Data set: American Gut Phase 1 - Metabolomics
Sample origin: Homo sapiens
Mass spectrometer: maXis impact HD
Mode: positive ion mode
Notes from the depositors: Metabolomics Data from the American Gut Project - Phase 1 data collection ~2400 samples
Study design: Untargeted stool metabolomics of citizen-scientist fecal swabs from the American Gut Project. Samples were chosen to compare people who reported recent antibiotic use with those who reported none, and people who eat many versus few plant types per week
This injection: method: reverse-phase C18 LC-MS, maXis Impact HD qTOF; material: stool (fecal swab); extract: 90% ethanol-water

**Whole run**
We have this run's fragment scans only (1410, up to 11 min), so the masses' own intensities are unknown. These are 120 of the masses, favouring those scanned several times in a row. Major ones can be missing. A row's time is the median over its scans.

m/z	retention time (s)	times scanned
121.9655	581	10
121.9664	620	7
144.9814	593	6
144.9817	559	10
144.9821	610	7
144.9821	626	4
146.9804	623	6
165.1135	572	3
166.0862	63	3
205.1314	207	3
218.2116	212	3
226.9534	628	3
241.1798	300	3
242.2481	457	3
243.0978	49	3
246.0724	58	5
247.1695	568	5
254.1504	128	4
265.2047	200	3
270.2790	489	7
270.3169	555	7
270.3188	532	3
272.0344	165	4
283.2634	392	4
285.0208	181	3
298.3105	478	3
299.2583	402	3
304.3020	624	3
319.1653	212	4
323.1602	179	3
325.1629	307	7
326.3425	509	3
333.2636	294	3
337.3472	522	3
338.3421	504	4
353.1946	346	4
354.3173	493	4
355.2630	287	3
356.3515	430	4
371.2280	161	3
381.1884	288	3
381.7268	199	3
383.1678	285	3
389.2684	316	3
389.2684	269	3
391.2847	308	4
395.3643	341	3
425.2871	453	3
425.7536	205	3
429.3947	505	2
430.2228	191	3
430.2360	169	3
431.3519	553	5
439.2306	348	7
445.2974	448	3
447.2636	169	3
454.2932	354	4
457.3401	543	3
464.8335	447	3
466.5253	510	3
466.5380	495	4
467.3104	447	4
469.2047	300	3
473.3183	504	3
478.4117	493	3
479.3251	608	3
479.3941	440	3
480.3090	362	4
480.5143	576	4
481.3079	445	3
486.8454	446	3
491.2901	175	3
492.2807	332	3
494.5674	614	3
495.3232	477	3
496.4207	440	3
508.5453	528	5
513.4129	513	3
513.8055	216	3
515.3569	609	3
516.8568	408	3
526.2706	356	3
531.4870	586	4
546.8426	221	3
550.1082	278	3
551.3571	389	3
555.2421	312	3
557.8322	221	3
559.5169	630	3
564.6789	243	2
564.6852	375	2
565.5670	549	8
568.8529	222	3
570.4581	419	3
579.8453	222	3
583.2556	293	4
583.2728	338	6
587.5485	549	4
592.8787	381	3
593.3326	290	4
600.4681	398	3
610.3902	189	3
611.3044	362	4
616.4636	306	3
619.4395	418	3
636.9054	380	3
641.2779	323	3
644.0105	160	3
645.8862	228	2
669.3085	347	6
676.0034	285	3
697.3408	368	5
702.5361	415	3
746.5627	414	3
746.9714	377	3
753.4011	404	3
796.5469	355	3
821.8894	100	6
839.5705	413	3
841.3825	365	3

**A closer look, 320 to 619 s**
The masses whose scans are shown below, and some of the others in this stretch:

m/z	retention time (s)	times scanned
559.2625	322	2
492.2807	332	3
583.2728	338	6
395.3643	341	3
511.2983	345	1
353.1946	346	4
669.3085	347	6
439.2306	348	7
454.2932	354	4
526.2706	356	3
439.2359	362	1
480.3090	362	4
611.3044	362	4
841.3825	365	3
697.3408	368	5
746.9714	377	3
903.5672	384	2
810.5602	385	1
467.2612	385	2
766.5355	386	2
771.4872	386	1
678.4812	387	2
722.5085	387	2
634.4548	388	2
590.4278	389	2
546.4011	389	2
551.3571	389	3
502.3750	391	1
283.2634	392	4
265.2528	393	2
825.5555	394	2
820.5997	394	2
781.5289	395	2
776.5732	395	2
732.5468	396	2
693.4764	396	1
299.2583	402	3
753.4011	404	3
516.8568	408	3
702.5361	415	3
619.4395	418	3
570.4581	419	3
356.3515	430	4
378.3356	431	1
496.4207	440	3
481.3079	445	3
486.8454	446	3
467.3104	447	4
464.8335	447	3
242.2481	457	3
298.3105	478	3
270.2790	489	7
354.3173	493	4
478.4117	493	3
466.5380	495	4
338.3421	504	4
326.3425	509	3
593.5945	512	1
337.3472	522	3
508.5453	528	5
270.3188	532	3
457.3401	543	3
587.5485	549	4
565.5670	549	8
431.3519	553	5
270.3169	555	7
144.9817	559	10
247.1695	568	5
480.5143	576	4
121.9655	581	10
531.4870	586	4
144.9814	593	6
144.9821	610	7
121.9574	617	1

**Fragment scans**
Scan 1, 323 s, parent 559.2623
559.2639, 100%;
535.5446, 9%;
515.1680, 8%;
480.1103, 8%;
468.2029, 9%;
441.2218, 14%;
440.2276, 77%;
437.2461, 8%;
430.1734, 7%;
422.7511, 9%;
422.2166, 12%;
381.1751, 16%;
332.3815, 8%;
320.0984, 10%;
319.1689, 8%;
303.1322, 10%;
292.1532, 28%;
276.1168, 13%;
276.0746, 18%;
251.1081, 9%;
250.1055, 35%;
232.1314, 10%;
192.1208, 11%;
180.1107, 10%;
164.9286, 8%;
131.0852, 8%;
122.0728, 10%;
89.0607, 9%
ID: Small ions: 131.0852 C10H11+. No confident formula. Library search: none.

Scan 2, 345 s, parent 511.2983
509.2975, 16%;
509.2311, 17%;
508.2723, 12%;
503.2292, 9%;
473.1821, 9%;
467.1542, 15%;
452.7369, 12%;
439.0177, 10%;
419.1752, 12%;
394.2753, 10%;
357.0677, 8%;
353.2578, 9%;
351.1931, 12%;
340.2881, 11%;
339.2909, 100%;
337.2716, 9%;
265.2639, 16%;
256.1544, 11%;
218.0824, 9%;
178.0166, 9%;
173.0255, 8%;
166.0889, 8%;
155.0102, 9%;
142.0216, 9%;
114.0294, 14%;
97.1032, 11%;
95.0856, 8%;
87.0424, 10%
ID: Small ions: 95.0856 C7H11+. No confident formula. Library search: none.

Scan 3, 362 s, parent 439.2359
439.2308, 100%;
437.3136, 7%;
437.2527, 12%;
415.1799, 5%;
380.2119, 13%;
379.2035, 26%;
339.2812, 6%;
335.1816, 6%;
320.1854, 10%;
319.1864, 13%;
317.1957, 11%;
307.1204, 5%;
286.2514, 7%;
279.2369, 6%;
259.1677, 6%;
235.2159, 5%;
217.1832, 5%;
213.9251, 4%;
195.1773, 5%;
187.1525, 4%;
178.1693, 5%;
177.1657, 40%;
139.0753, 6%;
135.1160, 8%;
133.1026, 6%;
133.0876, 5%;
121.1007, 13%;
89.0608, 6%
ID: Small ions: 135.1160 C10H15+, 121.1007 C9H13+. No confident formula. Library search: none.

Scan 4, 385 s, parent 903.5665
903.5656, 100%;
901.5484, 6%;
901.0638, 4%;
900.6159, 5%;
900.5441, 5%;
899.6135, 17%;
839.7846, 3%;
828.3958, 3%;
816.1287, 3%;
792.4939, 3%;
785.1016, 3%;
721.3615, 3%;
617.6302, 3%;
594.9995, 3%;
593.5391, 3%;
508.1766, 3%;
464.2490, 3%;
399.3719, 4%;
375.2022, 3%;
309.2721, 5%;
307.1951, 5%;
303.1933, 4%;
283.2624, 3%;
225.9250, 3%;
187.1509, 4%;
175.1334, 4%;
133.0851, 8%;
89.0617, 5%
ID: Ion formula probably C45H84NaO16+. This ion alone may not settle the call.

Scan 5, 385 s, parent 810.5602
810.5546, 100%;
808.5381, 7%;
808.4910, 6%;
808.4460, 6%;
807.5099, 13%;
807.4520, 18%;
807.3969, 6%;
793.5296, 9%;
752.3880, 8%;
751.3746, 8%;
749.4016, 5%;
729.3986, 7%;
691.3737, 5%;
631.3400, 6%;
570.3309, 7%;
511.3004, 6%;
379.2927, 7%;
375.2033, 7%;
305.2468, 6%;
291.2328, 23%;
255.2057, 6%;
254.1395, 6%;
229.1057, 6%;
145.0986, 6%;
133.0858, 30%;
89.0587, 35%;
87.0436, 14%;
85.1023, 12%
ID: Ion formula probably C41H80NO14+. A better scan would help confirm this.

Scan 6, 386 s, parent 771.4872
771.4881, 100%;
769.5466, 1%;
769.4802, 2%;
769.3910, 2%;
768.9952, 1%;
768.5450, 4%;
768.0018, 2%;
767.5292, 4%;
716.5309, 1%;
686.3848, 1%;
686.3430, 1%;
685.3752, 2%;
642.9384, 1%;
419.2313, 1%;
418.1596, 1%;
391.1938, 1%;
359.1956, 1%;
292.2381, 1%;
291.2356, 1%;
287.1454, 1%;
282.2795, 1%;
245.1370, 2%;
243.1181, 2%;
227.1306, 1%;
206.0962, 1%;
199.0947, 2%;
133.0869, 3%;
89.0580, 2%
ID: Ion formula probably C39H72NaO13+.

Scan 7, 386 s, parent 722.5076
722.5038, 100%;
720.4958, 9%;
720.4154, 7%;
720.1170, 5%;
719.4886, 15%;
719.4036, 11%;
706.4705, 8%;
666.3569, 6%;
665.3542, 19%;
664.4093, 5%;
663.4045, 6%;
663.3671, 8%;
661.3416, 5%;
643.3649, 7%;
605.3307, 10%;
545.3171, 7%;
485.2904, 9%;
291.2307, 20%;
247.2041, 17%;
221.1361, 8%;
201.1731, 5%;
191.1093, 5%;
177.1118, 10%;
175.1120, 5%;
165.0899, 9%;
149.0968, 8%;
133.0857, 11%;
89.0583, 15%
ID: Composition C37H72NO12+; not identified further. A better scan would help confirm this.

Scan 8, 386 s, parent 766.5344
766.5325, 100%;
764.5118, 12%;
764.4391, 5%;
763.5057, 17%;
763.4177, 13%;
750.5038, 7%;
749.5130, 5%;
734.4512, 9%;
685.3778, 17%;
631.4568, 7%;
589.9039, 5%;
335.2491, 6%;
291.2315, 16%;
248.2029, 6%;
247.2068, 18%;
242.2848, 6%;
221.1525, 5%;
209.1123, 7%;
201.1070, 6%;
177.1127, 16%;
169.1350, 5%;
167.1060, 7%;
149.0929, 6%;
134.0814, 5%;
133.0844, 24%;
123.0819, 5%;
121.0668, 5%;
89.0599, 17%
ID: Ion formula probably C39H76NO13+. A better scan would help confirm this.

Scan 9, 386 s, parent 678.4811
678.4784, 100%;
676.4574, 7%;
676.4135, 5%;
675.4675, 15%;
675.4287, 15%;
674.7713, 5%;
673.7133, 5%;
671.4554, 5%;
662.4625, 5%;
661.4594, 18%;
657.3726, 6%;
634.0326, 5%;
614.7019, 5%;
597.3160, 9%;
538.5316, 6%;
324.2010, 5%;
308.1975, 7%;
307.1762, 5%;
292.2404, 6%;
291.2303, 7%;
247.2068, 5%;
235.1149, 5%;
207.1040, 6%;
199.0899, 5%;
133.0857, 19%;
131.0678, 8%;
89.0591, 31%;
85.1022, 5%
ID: Ion formula probably C35H68NO11+. A better scan would help confirm this.

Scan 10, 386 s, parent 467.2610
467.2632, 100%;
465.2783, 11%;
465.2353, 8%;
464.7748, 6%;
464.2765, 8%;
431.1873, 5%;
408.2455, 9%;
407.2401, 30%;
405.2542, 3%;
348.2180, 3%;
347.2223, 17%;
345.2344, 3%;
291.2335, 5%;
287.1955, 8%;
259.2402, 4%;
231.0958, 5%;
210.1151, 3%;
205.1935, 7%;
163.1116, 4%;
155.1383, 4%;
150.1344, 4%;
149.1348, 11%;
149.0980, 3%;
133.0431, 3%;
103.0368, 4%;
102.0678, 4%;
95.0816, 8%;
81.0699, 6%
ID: Ion formula probably C23H40NaO8+.

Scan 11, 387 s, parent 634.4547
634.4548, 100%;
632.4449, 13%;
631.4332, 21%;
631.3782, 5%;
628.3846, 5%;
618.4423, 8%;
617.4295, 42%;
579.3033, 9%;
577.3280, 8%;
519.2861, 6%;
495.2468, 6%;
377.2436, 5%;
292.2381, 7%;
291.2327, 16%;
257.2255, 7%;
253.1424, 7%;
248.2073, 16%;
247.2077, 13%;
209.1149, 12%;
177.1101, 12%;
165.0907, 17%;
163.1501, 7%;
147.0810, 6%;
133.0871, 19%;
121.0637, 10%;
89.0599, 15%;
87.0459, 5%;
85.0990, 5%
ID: Composition C33H64NO10+; not identified further.

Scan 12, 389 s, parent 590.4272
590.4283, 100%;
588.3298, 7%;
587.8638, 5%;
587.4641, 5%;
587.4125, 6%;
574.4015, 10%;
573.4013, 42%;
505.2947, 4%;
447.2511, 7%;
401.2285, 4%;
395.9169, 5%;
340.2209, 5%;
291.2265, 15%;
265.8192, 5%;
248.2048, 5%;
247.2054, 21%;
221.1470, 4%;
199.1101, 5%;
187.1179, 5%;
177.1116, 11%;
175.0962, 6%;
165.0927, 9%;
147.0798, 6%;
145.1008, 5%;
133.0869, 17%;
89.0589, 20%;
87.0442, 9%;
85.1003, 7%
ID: Likely formula C31H56O9 ([M+NH4]+, ion C31H60NO9+).
Assigned peaks:
  85.1003 C6H13+
  87.0442 C4H7O2+
  145.1008 C11H13+
  147.0798 C10H11O+
  175.0962 C8H15O4+
  199.1101 C14H15O+
  247.2054 C17H27O+
  573.4013 C31H57O9+
  590.4283 C31H60NO9+ (precursor)
Chance of each structure for C31H56O9 [M+NH4]+:
  CCCCCCC(C)(C)c1ccc(OCCOCCOCCOCCOCCOCCOCCOCCO)cc1, p=0.19
  CCCCCCCCCc1ccc(OCCOCCOCCOCCOCCOCCOCCOCCO)cc1, p=0.18
  other, p=0.63

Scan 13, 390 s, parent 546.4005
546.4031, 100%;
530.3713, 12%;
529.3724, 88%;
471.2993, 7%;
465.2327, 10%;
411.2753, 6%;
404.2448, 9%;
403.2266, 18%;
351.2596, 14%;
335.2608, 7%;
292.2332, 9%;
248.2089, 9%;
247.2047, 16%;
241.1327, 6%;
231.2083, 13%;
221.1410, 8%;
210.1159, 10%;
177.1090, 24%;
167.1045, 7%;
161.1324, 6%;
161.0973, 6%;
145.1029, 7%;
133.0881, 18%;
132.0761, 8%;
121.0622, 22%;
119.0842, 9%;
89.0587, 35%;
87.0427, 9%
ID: Losses from the precursor: NH3 to 529.3724. Small ions: 161.1324 C12H17+, 89.0587 C4H9O2+. No confident formula. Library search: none.

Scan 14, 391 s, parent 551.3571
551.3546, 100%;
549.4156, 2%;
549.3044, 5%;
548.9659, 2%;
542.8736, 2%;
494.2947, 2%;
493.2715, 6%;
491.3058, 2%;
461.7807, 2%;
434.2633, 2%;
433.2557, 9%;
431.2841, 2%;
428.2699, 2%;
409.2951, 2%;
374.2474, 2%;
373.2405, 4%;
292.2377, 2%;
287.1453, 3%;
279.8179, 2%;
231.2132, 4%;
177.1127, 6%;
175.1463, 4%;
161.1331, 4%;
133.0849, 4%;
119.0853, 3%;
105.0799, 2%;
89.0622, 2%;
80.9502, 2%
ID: Ion formula probably C31H51O8+.

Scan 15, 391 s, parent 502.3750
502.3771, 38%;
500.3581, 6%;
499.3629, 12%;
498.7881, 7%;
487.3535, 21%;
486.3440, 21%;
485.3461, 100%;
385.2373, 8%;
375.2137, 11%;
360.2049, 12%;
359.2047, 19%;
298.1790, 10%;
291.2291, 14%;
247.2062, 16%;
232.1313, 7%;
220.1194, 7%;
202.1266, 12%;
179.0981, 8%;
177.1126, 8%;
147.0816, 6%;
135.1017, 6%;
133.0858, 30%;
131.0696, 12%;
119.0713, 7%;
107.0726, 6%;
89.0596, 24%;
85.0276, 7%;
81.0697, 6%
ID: Ion formula probably C27H52NO7+.
Assigned peaks:
  81.0697 C6H9+
  85.0276 C4H5O2+
  131.0696 C6H11O3+
  135.1017 C6H15O3+
  232.1313 C14H18NO2+
  247.2062 C17H27O+
  359.2047 C18H31O7+
  485.3461 C27H49O7+
  486.3440 C26H48NO7+
  502.3771 C27H52NO7+ (precursor)

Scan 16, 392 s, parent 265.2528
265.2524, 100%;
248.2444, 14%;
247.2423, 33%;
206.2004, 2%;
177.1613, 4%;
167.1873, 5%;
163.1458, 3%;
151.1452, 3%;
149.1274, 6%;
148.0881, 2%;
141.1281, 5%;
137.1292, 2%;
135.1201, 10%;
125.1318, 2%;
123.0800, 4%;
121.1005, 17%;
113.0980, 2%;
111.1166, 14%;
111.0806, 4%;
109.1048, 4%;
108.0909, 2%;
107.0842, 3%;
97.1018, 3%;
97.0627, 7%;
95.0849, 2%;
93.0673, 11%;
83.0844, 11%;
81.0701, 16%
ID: Likely formula C18H34O2 ([M+H-H2O]+, ion C18H33O+).
Assigned peaks:
  81.0701 C6H9+
  83.0844 C6H11+
  95.0849 C7H11+
  97.1018 C7H13+
  111.0806 C7H11O+
  111.1166 C8H15+
  121.1005 C9H13+
  123.0800 C8H11O+
  125.1318 C9H17+
  141.1281 C9H17O+
  247.2423 C18H31+
  265.2524 C18H33O+ (precursor)

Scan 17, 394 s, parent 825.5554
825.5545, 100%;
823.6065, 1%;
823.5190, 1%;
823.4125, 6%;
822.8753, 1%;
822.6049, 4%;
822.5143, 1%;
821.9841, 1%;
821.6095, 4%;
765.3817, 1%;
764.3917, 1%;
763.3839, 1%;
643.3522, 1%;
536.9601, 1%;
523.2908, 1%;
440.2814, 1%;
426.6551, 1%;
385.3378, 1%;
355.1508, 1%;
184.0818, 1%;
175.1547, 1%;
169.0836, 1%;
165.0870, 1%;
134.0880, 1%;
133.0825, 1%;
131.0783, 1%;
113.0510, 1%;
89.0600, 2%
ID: Ion formula probably C40H82NaO15+. This ion alone may not settle the call.

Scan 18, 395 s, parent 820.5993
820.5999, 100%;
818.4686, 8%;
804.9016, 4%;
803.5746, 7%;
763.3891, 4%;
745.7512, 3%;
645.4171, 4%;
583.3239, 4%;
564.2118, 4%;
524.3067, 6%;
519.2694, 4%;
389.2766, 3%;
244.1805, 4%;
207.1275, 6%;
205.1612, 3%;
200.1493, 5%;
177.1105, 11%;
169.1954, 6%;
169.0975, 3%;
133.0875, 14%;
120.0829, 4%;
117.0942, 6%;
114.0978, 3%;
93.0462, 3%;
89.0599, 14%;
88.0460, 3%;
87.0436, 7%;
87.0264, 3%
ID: Ion formula probably C40H86NO15+.

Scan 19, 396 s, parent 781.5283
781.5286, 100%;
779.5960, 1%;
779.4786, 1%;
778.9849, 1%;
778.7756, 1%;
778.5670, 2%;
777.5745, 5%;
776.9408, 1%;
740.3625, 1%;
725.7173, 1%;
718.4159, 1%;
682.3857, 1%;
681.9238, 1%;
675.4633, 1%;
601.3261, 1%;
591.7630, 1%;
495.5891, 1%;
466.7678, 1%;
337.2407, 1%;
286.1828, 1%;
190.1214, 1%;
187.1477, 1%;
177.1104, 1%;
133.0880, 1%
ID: Ion formula probably C38H78NaO14+. This ion alone may not settle the call.

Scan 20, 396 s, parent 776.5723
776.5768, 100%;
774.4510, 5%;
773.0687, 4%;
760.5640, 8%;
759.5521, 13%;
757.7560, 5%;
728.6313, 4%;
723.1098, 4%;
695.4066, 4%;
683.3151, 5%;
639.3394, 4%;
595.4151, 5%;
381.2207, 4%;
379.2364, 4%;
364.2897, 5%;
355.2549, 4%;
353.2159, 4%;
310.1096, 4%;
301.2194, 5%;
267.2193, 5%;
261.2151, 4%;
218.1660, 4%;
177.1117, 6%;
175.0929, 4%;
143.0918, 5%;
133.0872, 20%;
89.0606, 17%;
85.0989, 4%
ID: Ion formula probably C38H82NO14+. A better scan would help confirm this.

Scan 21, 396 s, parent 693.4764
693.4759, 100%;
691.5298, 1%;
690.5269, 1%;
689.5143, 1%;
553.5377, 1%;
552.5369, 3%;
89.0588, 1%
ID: Ion formula probably C36H69O12+. A better scan would help confirm this.

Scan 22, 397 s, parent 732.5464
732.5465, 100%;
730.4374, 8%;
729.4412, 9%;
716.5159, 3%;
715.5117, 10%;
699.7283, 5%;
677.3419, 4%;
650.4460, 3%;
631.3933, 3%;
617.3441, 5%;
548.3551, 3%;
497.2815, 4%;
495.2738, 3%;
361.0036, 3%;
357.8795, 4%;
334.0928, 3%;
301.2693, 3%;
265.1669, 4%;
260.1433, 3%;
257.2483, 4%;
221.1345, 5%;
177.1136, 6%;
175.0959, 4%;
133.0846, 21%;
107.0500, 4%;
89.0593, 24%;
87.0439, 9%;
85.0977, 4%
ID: Ion formula probably C36H78NO13+.

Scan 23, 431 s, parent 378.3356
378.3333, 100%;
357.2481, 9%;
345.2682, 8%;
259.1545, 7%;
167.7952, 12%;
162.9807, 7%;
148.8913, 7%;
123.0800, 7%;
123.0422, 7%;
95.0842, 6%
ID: Ion formula probably C22H45NNaO2+. This ion alone may not settle the call.

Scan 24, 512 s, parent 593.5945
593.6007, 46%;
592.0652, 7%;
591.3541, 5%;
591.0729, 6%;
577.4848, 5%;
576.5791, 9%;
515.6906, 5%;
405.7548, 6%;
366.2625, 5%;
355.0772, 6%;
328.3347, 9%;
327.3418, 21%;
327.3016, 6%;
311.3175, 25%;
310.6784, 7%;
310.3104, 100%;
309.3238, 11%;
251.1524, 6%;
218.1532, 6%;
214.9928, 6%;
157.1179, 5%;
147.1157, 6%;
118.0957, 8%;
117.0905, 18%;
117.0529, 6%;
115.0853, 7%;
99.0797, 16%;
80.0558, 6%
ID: Ion formula probably C38H77N2O2+. A better scan would help confirm this.
Assigned peaks:
  99.0797 C6H11O+
  117.0905 C6H13O2+
  147.1157 C11H15+
  310.3104 C20H40NO+
  327.3016 C19H39N2O2+
  593.6007 C38H77N2O2+ (precursor)
Chance of each structure for C38H76N2O2 [M+H]+:
  CCCCCCCCCCCCCCCCCC(=O)NCCNC(=O)CCCCCCCCCCCCCCCCC, p=0.29
  CC(C)CCCCCCCCCCCCCCC(=O)NCCNC(=O)CCCCCCCCCCCCCCC(C)C, p=0.06
  other, p=0.65

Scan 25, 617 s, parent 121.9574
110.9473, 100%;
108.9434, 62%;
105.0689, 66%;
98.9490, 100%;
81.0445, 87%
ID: Reads as inorganic or metal-containing ion.

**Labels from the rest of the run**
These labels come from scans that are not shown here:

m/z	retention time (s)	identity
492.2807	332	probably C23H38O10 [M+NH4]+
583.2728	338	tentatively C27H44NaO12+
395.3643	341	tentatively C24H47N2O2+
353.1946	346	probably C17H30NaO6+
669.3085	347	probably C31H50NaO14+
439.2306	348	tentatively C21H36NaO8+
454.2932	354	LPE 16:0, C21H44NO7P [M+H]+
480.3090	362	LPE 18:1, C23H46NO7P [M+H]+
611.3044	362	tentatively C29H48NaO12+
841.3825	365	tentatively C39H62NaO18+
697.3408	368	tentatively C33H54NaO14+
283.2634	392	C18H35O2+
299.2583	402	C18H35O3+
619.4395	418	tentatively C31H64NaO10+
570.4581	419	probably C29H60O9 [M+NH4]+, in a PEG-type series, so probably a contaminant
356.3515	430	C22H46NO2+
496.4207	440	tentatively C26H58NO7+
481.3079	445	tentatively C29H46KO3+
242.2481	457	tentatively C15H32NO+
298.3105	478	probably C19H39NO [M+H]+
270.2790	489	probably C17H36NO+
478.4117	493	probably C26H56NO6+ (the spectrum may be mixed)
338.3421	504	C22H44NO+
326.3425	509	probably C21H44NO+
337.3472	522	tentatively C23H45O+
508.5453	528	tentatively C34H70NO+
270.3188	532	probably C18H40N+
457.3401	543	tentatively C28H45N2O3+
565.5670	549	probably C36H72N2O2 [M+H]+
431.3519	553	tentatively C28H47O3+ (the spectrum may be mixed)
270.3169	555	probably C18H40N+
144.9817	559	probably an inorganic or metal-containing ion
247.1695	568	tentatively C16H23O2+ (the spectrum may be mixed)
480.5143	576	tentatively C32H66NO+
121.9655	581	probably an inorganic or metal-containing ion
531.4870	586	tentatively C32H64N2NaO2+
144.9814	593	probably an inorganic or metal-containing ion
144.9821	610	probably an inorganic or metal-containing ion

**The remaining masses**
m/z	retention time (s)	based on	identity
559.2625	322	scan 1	unlabelled
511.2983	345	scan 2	unlabelled
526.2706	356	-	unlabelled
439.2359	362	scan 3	unlabelled
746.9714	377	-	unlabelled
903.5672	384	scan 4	tentatively C45H84NaO16+
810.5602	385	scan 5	tentatively C41H80NO14+, in a PEG-type series, so probably a contaminant
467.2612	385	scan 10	tentatively C23H40NaO8+
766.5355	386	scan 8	tentatively C39H76NO13+, in a PEG-type series, so probably a contaminant
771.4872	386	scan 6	tentatively C39H72NaO13+
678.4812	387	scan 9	tentatively C35H68NO11+, in a PEG-type series, so probably a contaminant
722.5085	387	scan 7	probably C37H72NO12+, in a PEG-type series, so probably a contaminant
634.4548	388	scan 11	probably C33H64NO10+, in a PEG-type series, so probably a contaminant
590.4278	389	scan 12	probably C31H56O9 [M+NH4]+, in a PEG-type series, so probably a contaminant
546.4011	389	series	likely an ethoxylated polymer, in a series 44.026 Da apart in neutral mass
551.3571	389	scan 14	tentatively C31H51O8+
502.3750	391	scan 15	tentatively C27H52NO7+, in a PEG-type series, so probably a contaminant
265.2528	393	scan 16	probably C18H34O2 [M+H-H2O]+
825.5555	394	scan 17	tentatively C40H82NaO15+
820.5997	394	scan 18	tentatively C40H86NO15+, in a PEG-type series, so probably a contaminant
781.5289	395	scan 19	tentatively C38H78NaO14+
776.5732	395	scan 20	tentatively C38H82NO14+, in a PEG-type series, so probably a contaminant
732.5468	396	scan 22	tentatively C36H78NO13+, in a PEG-type series, so probably a contaminant
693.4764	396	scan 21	tentatively C36H69O12+
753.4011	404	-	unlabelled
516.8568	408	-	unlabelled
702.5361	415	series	likely an ethoxylated polymer, in a series 44.026 Da apart in neutral mass
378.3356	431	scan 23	tentatively C22H45NNaO2+
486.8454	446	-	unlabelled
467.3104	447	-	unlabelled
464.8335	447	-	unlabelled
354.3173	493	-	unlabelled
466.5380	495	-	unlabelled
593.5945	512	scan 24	tentatively C38H77N2O2+
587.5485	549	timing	probably [M+Na]+ of the molecule that gives 565.5670 (C36H72N2O2)
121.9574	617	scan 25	probably an inorganic or metal-containing ion

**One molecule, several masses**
- At 549 s, 2 masses probably come from one molecule, C36H72N2O2: 565.5670 [M+H]+ and 587.5485 [M+Na]+.